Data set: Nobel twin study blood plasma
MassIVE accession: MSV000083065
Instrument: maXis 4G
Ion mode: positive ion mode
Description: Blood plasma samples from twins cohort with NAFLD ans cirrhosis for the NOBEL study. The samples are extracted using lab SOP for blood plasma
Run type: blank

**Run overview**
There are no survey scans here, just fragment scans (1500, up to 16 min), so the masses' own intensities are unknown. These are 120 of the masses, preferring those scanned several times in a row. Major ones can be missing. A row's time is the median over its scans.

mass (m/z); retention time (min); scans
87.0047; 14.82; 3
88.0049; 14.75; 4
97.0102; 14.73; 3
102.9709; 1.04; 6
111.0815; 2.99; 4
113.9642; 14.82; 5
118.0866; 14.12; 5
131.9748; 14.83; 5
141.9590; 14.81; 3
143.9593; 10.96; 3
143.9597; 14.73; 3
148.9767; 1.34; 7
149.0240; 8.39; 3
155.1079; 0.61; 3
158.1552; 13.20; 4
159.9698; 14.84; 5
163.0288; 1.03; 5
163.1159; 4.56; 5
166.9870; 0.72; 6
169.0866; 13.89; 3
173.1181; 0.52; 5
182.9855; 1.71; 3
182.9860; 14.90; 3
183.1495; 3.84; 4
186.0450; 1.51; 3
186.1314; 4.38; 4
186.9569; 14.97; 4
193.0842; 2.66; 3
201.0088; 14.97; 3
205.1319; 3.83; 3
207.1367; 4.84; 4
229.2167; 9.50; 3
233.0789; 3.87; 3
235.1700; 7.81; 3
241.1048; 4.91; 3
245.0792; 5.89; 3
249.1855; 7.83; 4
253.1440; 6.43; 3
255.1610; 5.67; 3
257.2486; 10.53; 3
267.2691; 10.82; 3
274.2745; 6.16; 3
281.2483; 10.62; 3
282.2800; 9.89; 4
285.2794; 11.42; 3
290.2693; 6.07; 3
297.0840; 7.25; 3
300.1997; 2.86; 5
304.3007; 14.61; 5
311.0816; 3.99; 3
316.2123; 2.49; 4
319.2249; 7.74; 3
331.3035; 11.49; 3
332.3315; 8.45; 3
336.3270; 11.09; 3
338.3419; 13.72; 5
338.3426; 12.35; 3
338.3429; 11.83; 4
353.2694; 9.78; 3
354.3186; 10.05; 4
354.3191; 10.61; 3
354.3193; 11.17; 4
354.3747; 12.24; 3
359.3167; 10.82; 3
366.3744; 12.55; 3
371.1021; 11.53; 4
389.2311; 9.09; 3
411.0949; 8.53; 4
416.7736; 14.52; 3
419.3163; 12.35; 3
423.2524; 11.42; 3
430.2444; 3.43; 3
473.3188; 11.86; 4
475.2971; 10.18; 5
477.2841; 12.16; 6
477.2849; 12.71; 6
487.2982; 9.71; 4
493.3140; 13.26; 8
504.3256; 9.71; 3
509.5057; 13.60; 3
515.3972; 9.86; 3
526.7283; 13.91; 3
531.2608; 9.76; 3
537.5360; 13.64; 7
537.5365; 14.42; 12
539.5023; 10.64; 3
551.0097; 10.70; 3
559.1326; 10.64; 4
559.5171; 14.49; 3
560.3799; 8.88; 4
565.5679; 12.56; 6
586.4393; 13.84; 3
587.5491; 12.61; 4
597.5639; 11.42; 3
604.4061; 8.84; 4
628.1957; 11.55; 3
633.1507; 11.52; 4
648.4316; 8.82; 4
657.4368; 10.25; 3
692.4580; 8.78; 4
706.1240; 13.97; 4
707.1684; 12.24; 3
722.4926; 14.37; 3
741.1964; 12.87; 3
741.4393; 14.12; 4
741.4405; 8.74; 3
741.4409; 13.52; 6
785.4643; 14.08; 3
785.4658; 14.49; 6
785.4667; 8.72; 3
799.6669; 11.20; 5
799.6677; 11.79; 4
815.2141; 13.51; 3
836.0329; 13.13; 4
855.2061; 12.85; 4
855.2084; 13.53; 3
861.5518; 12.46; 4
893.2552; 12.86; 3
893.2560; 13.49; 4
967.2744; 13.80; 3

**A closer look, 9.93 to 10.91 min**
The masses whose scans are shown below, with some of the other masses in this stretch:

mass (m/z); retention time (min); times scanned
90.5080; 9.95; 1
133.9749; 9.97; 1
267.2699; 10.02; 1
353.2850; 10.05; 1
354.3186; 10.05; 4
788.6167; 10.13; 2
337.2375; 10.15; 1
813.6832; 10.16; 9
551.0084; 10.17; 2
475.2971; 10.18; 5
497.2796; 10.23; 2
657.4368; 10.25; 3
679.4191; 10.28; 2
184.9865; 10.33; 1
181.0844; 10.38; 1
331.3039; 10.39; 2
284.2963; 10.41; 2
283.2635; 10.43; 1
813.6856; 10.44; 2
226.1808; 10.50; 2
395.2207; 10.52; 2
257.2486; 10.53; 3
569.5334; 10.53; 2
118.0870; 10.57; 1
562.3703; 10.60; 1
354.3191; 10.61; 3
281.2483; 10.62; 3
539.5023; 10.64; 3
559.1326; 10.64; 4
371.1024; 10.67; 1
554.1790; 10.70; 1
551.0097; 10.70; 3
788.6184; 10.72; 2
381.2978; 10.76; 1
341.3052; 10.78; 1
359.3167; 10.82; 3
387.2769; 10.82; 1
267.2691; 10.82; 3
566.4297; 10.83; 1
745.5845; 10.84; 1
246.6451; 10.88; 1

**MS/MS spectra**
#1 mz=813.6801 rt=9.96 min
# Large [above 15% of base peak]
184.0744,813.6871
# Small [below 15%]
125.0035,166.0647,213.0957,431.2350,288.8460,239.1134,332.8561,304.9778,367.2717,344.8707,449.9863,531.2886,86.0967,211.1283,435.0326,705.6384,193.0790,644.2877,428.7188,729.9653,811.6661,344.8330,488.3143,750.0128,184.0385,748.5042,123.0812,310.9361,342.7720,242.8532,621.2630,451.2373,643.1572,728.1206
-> [M+H]+ of SM 42:2;O2, C47H93N2O6P (rule-based lipid annotation).
Assigned peaks: 86.0967: C5H12N+ | 123.0812: C8H11O+ | 166.0647: C12H8N+ | 184.0385: C11H6NO2+ | 367.2717: C17H40N2O4P+ | 488.3143: C25H47NO6P+ | 813.6871: C47H94N2O6P+ (precursor)

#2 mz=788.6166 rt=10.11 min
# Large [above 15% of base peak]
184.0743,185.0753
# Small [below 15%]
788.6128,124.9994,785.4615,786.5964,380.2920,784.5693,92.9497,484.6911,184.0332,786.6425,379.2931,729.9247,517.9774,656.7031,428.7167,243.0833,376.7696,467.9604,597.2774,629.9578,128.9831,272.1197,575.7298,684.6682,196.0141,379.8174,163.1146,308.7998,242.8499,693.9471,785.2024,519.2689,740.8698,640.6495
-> Lipid: PC 36:1 (C44H86NO8P, [M+H]+).
Assigned peaks: 124.9994: C2H6O4P+ | 380.2920: C19H43NO4P+ | 788.6128: C44H87NO8P+ (precursor)

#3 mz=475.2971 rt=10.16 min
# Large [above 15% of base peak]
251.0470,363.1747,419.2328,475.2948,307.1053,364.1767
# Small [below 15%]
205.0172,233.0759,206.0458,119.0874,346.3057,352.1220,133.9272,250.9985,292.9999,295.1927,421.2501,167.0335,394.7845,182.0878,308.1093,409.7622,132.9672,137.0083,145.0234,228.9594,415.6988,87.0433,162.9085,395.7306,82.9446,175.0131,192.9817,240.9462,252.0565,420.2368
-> Composition C28H44O4P+; not identified further. Class: Organic phosphoric acids and derivatives.
Assigned peaks: 251.0470: C12H12O4P+ | 419.2328: C24H36O4P+ loss of C4H8 | 421.2501: C24H38O4P+ loss of C4H6 | 475.2948: C28H44O4P+ (precursor)
Possible structures for C28H43O4P [M+H]+ (probability): bis(4-tert-butylphenyl) 2-ethylhexyl phosphate, CCCCC(CC)COP(=O)(Oc1ccc(C(C)(C)C)cc1)Oc1ccc(C(C)(C)C)cc1, p=0.19 | CC(C)(C)CC(C)(C)c1ccc(OP(=O)(O)Oc2ccc(C(C)(C)CC(C)(C)C)cc2)cc1, p=0.14 | bis(4-octylphenyl) hydrogen phosphate, CCCCCCCCc1ccc(OP(=O)(O)Oc2ccc(CCCCCCCC)cc2)cc1, p=0.09 | bis(2,4-ditert-butylphenyl) hydrogen phosphate, CC(C)(C)c1ccc(OP(=O)(O)Oc2ccc(C(C)(C)C)cc2C(C)(C)C)c(C(C)(C)C)c1, p=0.04 | not listed, p=0.54

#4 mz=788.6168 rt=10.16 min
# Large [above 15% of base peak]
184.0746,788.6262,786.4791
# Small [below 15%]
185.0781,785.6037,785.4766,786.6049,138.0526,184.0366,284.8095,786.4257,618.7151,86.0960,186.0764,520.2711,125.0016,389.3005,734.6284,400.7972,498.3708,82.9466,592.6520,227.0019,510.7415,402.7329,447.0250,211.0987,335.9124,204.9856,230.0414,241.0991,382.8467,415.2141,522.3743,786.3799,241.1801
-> Lipid: PC 36:1 (C44H86NO8P, [M+H]+).
Assigned peaks: 86.0960: C5H12N+ | 184.0366: C4H11NO5P+ | 184.0746: C12H10NO+

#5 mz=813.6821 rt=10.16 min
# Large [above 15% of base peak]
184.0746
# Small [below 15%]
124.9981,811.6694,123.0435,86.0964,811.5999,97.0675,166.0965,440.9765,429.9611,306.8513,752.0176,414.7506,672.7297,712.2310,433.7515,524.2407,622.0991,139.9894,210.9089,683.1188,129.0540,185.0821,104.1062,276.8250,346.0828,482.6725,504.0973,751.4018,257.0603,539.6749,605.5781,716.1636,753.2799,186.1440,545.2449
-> Level 3: SM 42:2;O2 | C47H93N2O6P | [M+H]+.
Assigned peaks: 86.0964: C5H12N+ | 123.0435: C7H7O2+ | 124.9981: C4HN2O3+ | 184.0746: C12H10NO+

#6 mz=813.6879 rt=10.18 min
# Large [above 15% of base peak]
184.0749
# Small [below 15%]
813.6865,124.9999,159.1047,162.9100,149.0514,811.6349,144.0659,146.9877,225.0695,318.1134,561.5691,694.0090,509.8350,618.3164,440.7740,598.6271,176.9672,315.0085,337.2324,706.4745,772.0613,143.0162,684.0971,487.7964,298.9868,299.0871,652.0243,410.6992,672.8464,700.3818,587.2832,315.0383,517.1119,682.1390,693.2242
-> sphingomyelin; SM 42:2;O2; C47H93N2O6P; [M+H]+. Only the total of carbons and double bonds is known.
Assigned peaks: 124.9999: C2H6O4P+ | 184.0749: C12H10NO+ | 813.6865: C47H94N2O6P+ (precursor)

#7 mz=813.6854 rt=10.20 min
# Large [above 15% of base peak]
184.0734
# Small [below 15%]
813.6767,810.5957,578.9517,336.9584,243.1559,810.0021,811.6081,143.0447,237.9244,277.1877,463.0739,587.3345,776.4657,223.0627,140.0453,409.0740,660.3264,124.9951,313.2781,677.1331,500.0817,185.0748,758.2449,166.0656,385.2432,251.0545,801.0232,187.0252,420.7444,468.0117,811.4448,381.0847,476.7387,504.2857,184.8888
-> [M+H]+ of SM 42:2;O2, C47H93N2O6P (rule-based lipid annotation).
Assigned peaks: 184.0734: C5H15NO4P+ | 813.6767: C47H94N2O6P+ (precursor)

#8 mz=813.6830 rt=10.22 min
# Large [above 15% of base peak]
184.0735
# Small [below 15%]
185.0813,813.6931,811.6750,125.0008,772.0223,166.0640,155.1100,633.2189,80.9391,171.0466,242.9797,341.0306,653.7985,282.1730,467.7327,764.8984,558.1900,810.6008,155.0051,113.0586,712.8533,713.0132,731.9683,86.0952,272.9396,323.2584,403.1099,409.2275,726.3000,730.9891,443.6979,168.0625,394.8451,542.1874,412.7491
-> sphingomyelin; SM 42:2;O2; C47H93N2O6P; [M+H]+.
Assigned peaks: 125.0008: C2H6O4P+ | 184.0735: C5H15NO4P+ | 813.6931: C47H94N2O6P+ (precursor)

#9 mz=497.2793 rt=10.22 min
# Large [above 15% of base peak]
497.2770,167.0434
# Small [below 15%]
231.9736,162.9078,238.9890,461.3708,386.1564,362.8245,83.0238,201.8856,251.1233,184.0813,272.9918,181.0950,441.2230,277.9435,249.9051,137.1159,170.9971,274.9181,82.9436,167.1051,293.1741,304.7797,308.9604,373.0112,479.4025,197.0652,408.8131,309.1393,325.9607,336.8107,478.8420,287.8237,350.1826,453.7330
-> Ion formula probably C28H43NaO4P+. This ion alone may not settle the call.

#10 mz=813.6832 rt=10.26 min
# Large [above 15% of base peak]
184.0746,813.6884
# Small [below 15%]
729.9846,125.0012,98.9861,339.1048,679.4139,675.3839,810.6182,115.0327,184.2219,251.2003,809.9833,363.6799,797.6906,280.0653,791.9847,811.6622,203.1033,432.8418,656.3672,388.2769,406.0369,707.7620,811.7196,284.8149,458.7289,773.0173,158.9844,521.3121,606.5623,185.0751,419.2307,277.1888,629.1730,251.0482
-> [M+H]+ of SM 42:2;O2, C47H93N2O6P (rule-based lipid annotation).

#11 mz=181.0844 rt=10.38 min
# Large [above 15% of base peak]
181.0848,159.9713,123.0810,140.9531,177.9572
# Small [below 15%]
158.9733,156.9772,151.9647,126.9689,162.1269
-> Unassigned.

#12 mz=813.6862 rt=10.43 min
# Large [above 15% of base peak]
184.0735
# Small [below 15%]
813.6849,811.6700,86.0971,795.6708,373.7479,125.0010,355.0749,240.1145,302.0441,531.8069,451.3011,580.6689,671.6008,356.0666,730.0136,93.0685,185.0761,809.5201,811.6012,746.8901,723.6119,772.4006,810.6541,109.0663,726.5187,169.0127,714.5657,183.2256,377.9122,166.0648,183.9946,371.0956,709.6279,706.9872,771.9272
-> [M+H]+ of SM 42:2;O2, C47H93N2O6P (rule-based lipid annotation).
Assigned peaks: 184.0735: C5H15NO4P+ | 813.6849: C47H94N2O6P+ (precursor)

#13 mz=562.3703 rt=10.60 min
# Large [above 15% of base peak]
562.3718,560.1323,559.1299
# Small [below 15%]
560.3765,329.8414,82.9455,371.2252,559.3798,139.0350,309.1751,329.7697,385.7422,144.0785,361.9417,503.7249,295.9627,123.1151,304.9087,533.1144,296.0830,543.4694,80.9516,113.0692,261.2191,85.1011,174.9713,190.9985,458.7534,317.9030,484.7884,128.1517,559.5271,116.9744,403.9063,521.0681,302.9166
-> Low-mass fragments fit 85.1011 C6H13+.

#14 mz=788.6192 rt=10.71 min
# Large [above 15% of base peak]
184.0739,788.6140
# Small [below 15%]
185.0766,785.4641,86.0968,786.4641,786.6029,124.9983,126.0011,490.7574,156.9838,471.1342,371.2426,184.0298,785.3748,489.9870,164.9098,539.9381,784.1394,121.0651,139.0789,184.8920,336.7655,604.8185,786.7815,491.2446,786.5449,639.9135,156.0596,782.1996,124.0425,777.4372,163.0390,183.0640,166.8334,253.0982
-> Fragments are those of a phosphatidylcholine. Mass fits PC 36:1, C44H86NO8P, as [M+H]+.
Assigned peaks: 86.0968: C5H12N+ | 184.0739: C5H15NO4P+ | 788.6140: C44H87NO8P+ (precursor)

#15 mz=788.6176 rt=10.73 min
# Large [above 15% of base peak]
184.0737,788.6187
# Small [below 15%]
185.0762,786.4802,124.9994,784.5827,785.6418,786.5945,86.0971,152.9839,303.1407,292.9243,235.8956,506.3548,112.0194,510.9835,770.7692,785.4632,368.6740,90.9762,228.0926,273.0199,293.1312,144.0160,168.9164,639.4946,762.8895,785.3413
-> Level 3: PC 36:1 | C44H86NO8P | [M+H]+.
Assigned peaks: 184.0737: C5H15NO4P+ | 788.6187: C44H87NO8P+ (precursor)

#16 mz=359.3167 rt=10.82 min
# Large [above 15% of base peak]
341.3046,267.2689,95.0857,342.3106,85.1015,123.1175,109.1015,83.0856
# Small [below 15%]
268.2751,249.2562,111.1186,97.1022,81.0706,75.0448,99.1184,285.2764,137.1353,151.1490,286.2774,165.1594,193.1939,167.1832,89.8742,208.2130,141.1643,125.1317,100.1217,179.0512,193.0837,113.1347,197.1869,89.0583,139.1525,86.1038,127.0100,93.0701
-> C21H42O4, [M+H]+: MG 18:0 or an isomer (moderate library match). Belongs to monoacylglycerol.
Assigned peaks: 75.0448: C3H7O2+ | 81.0706: C6H9+ | 83.0856: C6H11+ | 85.1015: C6H13+ | 95.0857: C7H11+ | 109.1015: C8H13+ | 123.1175: C9H15+ | 125.1317: C9H17+ | 151.1490: C11H19+ | 267.2689: C18H35O+ loss of C3H8O3 | 341.3046: C21H41O3+ loss of H2O

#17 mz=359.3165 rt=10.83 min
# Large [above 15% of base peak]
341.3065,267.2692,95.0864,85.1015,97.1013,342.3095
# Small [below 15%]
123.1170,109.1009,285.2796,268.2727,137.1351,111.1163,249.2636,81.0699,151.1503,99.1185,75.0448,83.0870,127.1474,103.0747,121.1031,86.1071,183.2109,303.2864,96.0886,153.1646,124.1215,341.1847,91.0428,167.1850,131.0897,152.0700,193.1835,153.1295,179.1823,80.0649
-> C21H42O4, [M+H]+: MG 18:0 or an isomer (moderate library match). Class: monoacylglycerol.
Assigned peaks: 75.0448: C3H7O2+ | 81.0699: C6H9+ | 85.1015: C6H13+ | 95.0864: C7H11+ | 97.1013: C7H13+ | 103.0747: C5H11O2+ | 109.1009: C8H13+ | 111.1163: C8H15+ | 123.1170: C9H15+ | 267.2692: C18H35O+ loss of C3H8O3 | 285.2796: C18H37O2+ loss of C3H6O2 | 341.3065: C21H41O3+ loss of H2O

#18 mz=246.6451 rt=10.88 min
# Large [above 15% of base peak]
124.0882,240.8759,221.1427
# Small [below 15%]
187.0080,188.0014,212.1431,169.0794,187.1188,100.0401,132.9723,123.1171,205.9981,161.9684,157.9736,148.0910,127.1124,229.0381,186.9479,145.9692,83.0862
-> No annotation.

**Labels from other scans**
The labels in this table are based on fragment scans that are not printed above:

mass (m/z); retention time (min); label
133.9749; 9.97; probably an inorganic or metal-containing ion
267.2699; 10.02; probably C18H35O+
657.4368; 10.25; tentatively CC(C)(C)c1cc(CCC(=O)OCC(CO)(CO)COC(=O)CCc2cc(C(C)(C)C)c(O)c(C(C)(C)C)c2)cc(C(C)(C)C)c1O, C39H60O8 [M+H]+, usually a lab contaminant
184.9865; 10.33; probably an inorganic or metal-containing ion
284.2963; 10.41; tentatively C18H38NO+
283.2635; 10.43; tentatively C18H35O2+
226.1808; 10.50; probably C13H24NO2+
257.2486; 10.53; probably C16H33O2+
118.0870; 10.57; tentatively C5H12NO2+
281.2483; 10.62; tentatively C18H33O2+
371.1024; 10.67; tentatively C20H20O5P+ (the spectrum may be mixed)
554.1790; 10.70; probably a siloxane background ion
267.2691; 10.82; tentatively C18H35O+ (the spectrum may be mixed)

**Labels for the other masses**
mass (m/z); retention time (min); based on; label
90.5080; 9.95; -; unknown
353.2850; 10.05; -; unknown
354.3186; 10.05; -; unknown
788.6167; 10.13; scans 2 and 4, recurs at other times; PC 36:1, C44H86NO8P [M+H]+ (perhaps background, or a peak's tail)
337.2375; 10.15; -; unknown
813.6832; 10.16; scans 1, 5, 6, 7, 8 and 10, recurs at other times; SM 42:2;O2, C47H93N2O6P [M+H]+ (perhaps background, or a peak's tail)
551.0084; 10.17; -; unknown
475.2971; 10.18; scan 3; C28H44O4P+
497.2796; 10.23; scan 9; tentatively C28H43NaO4P+
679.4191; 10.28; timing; probably [M+Na]+ of the molecule that gives 657.4368 (C39H60O8), usually a lab contaminant
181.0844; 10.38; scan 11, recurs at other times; unknown (perhaps background, or a peak's tail)
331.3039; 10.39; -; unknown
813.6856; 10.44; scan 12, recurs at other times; SM 42:2;O2, C47H93N2O6P [M+H]+ (perhaps background, or a peak's tail)
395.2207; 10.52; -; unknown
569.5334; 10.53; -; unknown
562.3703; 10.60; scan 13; unknown
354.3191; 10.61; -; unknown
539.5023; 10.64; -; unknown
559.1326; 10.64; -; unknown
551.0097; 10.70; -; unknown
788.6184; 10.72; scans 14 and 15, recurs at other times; PC 36:1, C44H86NO8P [M+H]+ (perhaps background, or a peak's tail)
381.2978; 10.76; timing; probably [M+Na]+ of the molecule that gives 359.3167 (tentatively MG 18:0 or an isomer)
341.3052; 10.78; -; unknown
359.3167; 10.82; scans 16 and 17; tentatively MG 18:0 or an isomer, C21H42O4 [M+H]+
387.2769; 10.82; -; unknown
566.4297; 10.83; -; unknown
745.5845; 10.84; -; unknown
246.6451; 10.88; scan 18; unknown

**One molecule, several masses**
- At 10.25 min, 2 masses probably come from one molecule, tentatively CC(C)(C)c1cc(CCC(=O)OCC(CO)(CO)COC(=O)CCc2cc(C(C)(C)C)c(O)c(C(C)(C)C)c2)cc(C(C)(C)C)c1O (C39H60O8), usually a lab contaminant: 657.4368 [M+H]+ and 679.4191 [M+Na]+.
- At 10.82 min, 2 masses probably come from one molecule, tentatively MG 18:0 or an isomer (C21H42O4): 359.3167 [M+H]+ and 381.2978 [M+Na]+.